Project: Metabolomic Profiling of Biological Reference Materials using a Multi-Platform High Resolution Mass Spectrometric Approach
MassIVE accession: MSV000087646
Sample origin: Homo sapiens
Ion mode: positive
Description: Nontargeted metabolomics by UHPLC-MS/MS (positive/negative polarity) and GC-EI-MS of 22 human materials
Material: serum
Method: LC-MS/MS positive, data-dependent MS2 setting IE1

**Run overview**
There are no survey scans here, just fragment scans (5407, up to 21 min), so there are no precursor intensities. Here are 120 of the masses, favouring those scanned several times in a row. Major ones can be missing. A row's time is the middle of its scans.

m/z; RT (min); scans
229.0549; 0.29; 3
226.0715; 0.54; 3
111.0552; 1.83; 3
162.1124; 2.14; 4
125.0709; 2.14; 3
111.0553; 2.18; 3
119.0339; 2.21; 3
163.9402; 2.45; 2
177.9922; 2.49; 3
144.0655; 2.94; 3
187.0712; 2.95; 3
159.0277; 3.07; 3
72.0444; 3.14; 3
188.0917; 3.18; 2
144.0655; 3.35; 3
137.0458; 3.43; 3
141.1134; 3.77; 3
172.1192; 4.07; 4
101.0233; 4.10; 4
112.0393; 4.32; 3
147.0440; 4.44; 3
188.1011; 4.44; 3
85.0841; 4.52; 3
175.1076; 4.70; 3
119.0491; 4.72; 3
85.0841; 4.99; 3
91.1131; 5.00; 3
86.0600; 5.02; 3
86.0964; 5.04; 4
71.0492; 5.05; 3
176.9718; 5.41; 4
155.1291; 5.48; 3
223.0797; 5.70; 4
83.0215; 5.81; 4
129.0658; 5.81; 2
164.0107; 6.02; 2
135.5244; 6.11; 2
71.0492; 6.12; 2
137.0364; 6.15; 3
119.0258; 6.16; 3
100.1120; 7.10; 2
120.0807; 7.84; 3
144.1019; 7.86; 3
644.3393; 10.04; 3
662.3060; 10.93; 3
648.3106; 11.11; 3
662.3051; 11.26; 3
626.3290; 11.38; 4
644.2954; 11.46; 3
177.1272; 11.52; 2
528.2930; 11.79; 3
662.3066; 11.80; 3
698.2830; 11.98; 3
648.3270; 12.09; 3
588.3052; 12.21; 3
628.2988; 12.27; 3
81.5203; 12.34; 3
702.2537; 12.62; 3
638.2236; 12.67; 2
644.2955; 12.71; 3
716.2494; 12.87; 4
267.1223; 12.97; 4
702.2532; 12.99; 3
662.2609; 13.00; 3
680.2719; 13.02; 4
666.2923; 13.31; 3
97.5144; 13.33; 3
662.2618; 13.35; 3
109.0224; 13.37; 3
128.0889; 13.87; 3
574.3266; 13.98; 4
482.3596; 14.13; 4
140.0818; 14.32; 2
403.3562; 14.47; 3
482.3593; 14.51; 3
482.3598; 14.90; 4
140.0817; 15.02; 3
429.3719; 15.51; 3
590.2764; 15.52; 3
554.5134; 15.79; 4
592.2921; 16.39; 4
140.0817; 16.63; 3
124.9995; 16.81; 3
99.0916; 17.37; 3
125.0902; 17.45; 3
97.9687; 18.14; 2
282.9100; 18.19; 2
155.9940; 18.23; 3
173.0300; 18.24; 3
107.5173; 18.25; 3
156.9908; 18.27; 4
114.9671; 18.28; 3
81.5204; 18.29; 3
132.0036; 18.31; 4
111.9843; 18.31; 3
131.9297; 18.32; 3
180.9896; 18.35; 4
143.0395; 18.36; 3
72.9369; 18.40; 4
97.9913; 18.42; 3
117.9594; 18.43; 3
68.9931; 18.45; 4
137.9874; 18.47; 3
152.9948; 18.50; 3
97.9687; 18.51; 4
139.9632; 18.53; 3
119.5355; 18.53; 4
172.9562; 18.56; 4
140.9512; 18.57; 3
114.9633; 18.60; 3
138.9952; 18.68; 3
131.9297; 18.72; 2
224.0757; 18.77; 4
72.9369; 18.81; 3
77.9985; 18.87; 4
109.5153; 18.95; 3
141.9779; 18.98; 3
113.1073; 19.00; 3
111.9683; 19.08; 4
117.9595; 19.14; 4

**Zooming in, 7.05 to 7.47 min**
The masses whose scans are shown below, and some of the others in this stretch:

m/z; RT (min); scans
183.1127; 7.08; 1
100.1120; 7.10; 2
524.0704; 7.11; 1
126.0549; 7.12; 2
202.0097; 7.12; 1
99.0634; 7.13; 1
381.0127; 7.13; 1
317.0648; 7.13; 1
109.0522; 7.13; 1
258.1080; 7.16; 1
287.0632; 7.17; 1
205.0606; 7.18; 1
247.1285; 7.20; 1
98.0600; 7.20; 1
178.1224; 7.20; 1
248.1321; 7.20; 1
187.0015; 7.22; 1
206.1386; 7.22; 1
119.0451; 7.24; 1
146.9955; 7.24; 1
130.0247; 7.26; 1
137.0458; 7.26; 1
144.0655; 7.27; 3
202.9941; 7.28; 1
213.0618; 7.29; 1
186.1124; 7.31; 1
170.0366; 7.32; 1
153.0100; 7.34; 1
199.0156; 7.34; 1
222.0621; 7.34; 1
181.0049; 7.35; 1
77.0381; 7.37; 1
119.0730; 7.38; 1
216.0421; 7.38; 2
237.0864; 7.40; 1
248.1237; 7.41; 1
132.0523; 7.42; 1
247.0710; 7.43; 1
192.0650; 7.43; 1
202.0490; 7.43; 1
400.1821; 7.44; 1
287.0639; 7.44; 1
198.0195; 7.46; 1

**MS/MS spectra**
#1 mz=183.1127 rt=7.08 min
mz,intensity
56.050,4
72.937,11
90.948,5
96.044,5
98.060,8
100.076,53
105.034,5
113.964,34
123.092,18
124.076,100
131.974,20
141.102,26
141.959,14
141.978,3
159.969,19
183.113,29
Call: Ion formula C9H15N2O2+; adduct and structure open.
Chance of each structure for C9H14N2O2 [M+H]+:
CC(=O)NCCCN1CC=CC1=O (in silico) (0.09)
CC#CC(=O)NCCCNC(C)=O (in silico) (0.04)
none of these (0.87)
Peak assignments:
56.050 = C3H6N+
96.044 = C5H6NO+ (C4H9NO lost)
98.060 = C5H8NO+ (C4H7NO lost)
100.076 = C5H10NO+ (C4H5NO lost)
105.034 = C7H5O+
123.092 = C7H11N2+ (C2H4O2 lost)
124.076 = C7H10NO+ (C2H5NO lost)
141.102 = C7H13N2O+ (C2H2O lost)
183.113 = C9H15N2O2+ precursor

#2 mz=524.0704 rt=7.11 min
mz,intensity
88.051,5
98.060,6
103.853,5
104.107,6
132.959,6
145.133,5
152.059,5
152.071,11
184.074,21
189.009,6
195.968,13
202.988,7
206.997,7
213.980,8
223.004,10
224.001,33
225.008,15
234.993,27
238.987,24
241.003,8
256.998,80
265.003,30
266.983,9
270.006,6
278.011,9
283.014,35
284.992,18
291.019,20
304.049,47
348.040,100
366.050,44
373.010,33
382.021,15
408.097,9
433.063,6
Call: Small ions: 152.071 C8H10NO2+, 145.133 C7H17N2O+, 104.107 C5H14NO+, 98.060 C5H8NO+.

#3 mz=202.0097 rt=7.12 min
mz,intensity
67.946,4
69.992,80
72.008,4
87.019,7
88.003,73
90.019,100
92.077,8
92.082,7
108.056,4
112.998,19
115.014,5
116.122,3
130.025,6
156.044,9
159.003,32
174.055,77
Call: C5H4N3O6+; most likely C5H3N3O6 as [M+H]+. No structure assigned.
Chance of each structure for C5H3N3O6 [M+H]+:
O=C(O)C(=O)n1c(=O)[nH]c(=O)[nH]c1=O (in silico) (0.17)
5-nitro-2,4-dioxo-1H-pyrimidine-6-carboxylic acid, O=C(O)c1[nH]c(=O)[nH]c(=O)c1[N+](=O)[O-] (0.08)
3-carbamoyl-2,4,5-trioxoimidazolidine-1-carboxylic acid, NC(=O)N1C(=O)C(=O)N(C(=O)O)C1=O (0.05)
none of these (0.70)
Peak assignments:
69.992 = C2NO2+
87.019 = C2H3N2O2+
88.003 = C2H2NO3+
90.019 = C2H4NO3+
112.998 = C3HN2O3+ (C2H3NO3 lost)
115.014 = C3H3N2O3+ (C2HNO3 lost)
130.025 = C3H4N3O3+ (C2O3 lost)
159.003 = C4H3N2O5+ (HNCO lost)

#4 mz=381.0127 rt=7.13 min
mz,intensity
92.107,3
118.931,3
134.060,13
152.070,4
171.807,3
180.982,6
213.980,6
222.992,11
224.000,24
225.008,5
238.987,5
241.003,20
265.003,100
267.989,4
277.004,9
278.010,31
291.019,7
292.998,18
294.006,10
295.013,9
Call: Probably not a sample metabolite as such: iron adduct ion, FeC14H15NO8+.

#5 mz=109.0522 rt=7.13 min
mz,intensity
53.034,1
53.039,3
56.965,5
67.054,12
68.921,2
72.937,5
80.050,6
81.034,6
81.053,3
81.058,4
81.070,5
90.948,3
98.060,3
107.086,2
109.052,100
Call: Neutral losses: CO to 81.058. Small ions: 81.034 C5H5O+, 80.050 C5H6N+, 67.054 C5H7+, 53.039 C4H5+.

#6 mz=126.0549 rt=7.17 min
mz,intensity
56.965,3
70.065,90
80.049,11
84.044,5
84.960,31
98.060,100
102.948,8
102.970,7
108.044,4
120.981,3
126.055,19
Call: Ion formula C6H8NO2+; adduct and structure open.
Peak assignments:
70.065 = C4H8N+ (C2O2 lost)
80.049 = C5H6N+ (CH2O2 lost)
84.044 = C4H6NO+ (C2H2O lost)
98.060 = C5H8NO+ (CO lost)
108.044 = C6H6NO+ (H2O lost)
126.055 = C6H8NO2+ precursor

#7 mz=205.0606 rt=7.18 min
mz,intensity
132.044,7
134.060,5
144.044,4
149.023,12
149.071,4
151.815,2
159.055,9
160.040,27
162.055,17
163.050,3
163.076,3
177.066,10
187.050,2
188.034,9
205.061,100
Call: C10H9N2O3+; most likely C10H8N2O3 as [M+H]+. No structure assigned.
Peak assignments:
132.044 = C8H6NO+ (C2H3NO2 lost)
134.060 = C8H8NO+ (C2HNO2 lost)
144.044 = C9H6NO+ (CH3NO2 lost)
149.023 = C8H5O3+ (C2H4N2 lost)
149.071 = C8H9N2O+ (C2O2 lost)
159.055 = C9H7N2O+ (CH2O2 lost)
160.040 = C9H6NO2+ (CH3NO lost)
162.055 = C9H8NO2+ (HNCO lost)
163.050 = C8H7N2O2+ (C2H2O lost)
177.066 = C9H9N2O2+ (CO lost)
187.050 = C10H7N2O2+ (H2O lost)
188.034 = C10H6NO3+ (NH3 lost)
205.061 = C10H9N2O3+ precursor

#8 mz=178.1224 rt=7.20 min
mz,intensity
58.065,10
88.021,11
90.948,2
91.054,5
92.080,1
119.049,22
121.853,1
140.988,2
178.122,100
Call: Ion formula C11H16NO+; adduct and structure open.
Chance of each structure for C11H16NO [M]+:
(3-formylphenyl)methyl-trimethylazanium, C[N+](C)(C)Cc1cccc(C=O)c1 (0.34)
(2-formylphenyl)methyl-trimethylazanium, C[N+](C)(C)Cc1ccccc1C=O (0.27)
trimethyl(phenacyl)azanium, C[N+](C)(C)CC(=O)c1ccccc1 (0.16)
(4-formylphenyl)methyl-trimethylazanium, C[N+](C)(C)Cc1ccc(C=O)cc1 (0.04)
none of these (0.19)
Peak assignments:
58.065 = C3H8N+
91.054 = C7H7+ (C4H9NO lost)
119.049 = C8H7O+ (C3H9N lost)
178.122 = C11H16NO+ precursor

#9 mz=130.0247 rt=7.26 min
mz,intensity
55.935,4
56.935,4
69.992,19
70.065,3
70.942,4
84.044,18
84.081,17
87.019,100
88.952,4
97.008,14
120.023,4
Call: C3H4N3O3+; most likely C3H3N3O3 as [M+H]+. No structure assigned. Likely class: Triazines.
Chance of each structure for C3H3N3O3 [M+H]+:
Cyanuric acid, Oc1nc(O)nc(O)n1 (0.42)
none of these (0.58)
Peak assignments:
69.992 = C2NO2+ (CH4N2O lost)
87.019 = C2H3N2O2+ (HNCO lost)

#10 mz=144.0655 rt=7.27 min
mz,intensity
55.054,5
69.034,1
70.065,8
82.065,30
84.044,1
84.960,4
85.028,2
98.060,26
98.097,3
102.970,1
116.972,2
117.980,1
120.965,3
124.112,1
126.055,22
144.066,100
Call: C6H10NO3+; most likely C6H9NO3 as [M+H]+. No structure assigned.
Peak assignments:
55.054 = C4H7+ (C2H3NO3 lost)
70.065 = C4H8N+ (C2H2O3 lost)
82.065 = C5H8N+ (CH2O3 lost)
85.028 = C4H5O2+ (C2H5NO lost)
98.060 = C5H8NO+ (CH2O2 lost)
126.055 = C6H8NO2+ (H2O lost)
144.066 = C6H10NO3+ precursor

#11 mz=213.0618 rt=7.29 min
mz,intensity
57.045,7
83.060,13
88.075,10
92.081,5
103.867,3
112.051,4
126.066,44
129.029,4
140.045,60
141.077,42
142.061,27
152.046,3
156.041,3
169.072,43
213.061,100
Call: C7H9N4O4+; most likely C7H8N4O4 as [M+H]+. No structure assigned.
Peak assignments:
57.045 = C2H5N2+
83.060 = C4H7N2+
112.051 = C4H6N3O+
126.066 = C5H8N3O+ (C2HNO3 lost)
129.029 = C4H5N2O3+ (C3H4N2O lost)
140.045 = C5H6N3O2+ (C2H3NO2 lost)
141.077 = C5H9N4O+ (C2O3 lost)
142.061 = C5H8N3O2+ (C2HNO2 lost)
152.046 = C6H6N3O2+ (CH3NO2 lost)
156.041 = C5H6N3O3+ (C2H3NO lost)
169.072 = C6H9N4O2+ (CO2 lost)
213.061 = C7H9N4O4+ precursor

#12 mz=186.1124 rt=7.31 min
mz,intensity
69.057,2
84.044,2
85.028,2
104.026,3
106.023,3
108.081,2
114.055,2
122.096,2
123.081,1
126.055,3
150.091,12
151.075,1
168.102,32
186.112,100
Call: Ion formula C9H16NO3+; adduct and structure open.
Chance of each structure for C9H15NO3 [M+H]+:
Ecgonine, CN1C2CCC1C(C(=O)O)C(O)C2 (0.29)
10-azabicyclo[4.3.1]dec-3-ene-7,8,9-triol, OC1C2CC=CCC(N2)C(O)C1O (0.07)
prima-1, O=C1C2CCN(CC2)C1(CO)CO (0.05)
none of these (0.59)
Peak assignments:
84.044 = C4H6NO+
85.028 = C4H5O2+
108.081 = C7H10N+ (C2H6O3 lost)
114.055 = C5H8NO2+ (C4H8O lost)
122.096 = C8H12N+ (CH2O2 + H2O lost)
126.055 = C6H8NO2+ (C3H8O lost)
150.091 = C9H12NO+ (2 H2O lost)
168.102 = C9H14NO2+ (H2O lost)
186.112 = C9H16NO3+ precursor

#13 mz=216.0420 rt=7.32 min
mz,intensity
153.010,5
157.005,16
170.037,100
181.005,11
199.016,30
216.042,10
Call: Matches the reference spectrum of 3-Chlorotyrosine. Formula C9H10ClNO3, ion [M+H]+, structure NC(Cc1ccc(O)c(Cl)c1)C(=O)O.
Peak assignments:
153.010 = C8H6ClO+ (CH5NO2 lost)
157.005 = C7H6ClO2+ (C2H5NO lost)
170.037 = C8H9ClNO+ (CH2O2 lost)
181.005 = C9H6ClO2+ (H2O + NH3 lost)
199.016 = C9H8ClO3+ (NH3 lost)
216.042 = C9H11ClNO3+ precursor

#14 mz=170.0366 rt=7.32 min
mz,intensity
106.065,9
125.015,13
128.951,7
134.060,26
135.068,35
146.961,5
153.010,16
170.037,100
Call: Ion formula C8H9ClNO+; adduct and structure open. Possibly formed in the source.
Peak assignments:
106.065 = C7H8N+ (CHClO lost)
125.015 = C7H6Cl+ (CH3NO lost)
134.060 = C8H8NO+ (HCl lost)
135.068 = C8H9NO+•
153.010 = C8H6ClO+ (NH3 lost)
170.037 = C8H9ClNO+ precursor

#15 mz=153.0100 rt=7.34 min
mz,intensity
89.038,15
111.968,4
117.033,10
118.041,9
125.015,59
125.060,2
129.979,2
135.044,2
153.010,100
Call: Ion formula C8H6ClO+; adduct and structure open.
Peak assignments:
89.038 = C7H5+ (CHClO lost)
117.033 = C8H5O+ (HCl lost)
118.041 = C8H6O+•
125.015 = C7H6Cl+ (CO lost)
153.010 = C8H6ClO+ precursor

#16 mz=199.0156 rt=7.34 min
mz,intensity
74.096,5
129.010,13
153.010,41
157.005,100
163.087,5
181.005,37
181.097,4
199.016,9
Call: Elutes with scan 13, and together they fit one molecule, C9H10ClNO3, as [M+H]+ there and [M+H-NH3]+ here. That would make the ion C9H8ClO3+.
Peak assignments:
129.010 = C6H6ClO+ (C3H2O2 lost)
153.010 = C8H6ClO+ (CH2O2 lost)
157.005 = C7H6ClO2+ (C2H2O lost)
181.005 = C9H6ClO2+ (H2O lost)
199.016 = C9H8ClO3+ precursor

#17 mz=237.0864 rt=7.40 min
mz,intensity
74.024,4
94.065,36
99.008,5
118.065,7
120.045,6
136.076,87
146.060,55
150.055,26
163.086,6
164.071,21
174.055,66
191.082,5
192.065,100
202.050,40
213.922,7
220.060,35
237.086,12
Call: Neutral formula C11H12N2O4 ([M+H]+); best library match Formylkynurenine, SMILES c1(NC=O)ccccc1C(=O)CC(N)C(=O)O.
Peak assignments:
74.024 = C2H4NO2+
94.065 = C6H8N+
99.008 = C4H3O3+
118.065 = C8H8N+
120.045 = C7H6NO+ from *c1ccccc1NC=O
136.076 = C8H10NO+
146.060 = C9H8NO+ (C2H5NO3 lost)
150.055 = C8H8NO2+ from *C(=O)c1ccccc1NC=O
163.086 = C9H11N2O+ (C2H2O3 lost)
164.071 = C9H10NO2+ from *CC(=O)c1ccccc1NC=O
174.055 = C10H8NO2+ (CH5NO2 lost)
191.082 = C10H11N2O2+ (CH2O2 lost)
192.065 = C10H10NO3+ (CH3NO lost)
202.050 = C11H8NO3+ (H2O + NH3 lost)
220.060 = C11H10NO4+ (NH3 lost)
237.086 = C11H13N2O4+ precursor

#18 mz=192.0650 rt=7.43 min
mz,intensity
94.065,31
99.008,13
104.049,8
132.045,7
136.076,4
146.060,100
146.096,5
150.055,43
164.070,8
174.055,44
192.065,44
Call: Ion formula C10H10NO3+; adduct and structure open. Possibly formed in the source.
Peak assignments:
94.065 = C6H8N+ (C4H2O3 lost)
99.008 = C4H3O3+ (C6H7N lost)
104.049 = C7H6N+ (C3H4O3 lost)
132.045 = C8H6NO+ (C2H4O2 lost)
136.076 = C8H10NO+ (C2O2 lost)
146.060 = C9H8NO+ (CH2O2 lost)
150.055 = C8H8NO2+ (C2H2O lost)
164.070 = C9H10NO2+ (CO lost)
174.055 = C10H8NO2+ (H2O lost)
192.065 = C10H10NO3+ precursor

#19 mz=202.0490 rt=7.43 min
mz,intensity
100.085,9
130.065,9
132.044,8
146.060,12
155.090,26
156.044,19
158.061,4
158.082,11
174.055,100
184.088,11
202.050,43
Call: Ion formula C11H8NO3+; adduct and structure open. Possibly formed in the source.
Peak assignments:
130.065 = C9H8N+ (C2O3 lost)
132.044 = C8H6NO+ (C3H2O2 lost)
146.060 = C9H8NO+ (C2O2 lost)
156.044 = C10H6NO+ (CH2O2 lost)
174.055 = C10H8NO2+ (CO lost)
202.050 = C11H8NO3+ precursor

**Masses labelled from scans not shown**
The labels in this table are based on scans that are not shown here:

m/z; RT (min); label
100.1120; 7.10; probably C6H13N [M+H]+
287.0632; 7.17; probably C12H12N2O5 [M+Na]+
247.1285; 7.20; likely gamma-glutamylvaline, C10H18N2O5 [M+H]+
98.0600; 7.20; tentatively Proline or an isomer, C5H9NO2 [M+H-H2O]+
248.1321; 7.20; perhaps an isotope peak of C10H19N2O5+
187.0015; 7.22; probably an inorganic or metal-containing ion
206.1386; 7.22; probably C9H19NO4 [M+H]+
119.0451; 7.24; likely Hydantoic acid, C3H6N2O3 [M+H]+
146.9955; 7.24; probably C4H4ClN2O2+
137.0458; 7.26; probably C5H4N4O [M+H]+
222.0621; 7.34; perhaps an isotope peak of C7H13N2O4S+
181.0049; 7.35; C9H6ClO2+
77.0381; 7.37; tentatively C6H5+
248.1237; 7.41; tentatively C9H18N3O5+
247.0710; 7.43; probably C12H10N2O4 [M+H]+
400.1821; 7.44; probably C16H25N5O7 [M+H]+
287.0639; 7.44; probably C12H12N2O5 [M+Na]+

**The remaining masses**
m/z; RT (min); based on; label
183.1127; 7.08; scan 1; C9H15N2O2+
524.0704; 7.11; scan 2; no label
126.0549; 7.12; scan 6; C6H8NO2+
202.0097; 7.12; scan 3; probably C5H3N3O6 [M+H]+
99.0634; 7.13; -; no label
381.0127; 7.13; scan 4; probably an iron adduct ion
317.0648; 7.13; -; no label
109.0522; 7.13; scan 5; no label
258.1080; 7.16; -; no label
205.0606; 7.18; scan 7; probably C10H8N2O3 [M+H]+
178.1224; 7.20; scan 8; C11H16NO+
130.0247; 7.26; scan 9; probably C3H3N3O3 [M+H]+
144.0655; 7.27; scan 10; probably C6H9NO3 [M+H]+
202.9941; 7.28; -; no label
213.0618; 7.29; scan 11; probably C7H8N4O4 [M+H]+
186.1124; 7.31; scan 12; C9H16NO3+
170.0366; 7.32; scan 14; C8H9ClNO+
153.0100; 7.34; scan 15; C8H6ClO+
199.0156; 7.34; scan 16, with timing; probably [M+H-NH3]+ of the molecule that gives 216.0421 (putatively 3-Chlorotyrosine)
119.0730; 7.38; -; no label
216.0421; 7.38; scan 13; putatively 3-Chlorotyrosine, C9H10ClNO3 [M+H]+
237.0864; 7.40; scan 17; putatively Formylkynurenine, C11H12N2O4 [M+H]+
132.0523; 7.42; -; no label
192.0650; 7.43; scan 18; C10H10NO3+
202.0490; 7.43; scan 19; C11H8NO3+
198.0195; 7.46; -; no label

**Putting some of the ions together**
- At 7.38 min, 2 masses probably come from one molecule, putatively 3-Chlorotyrosine (C9H10ClNO3): 216.0421 [M+H]+ and 199.0156 [M+H-NH3]+.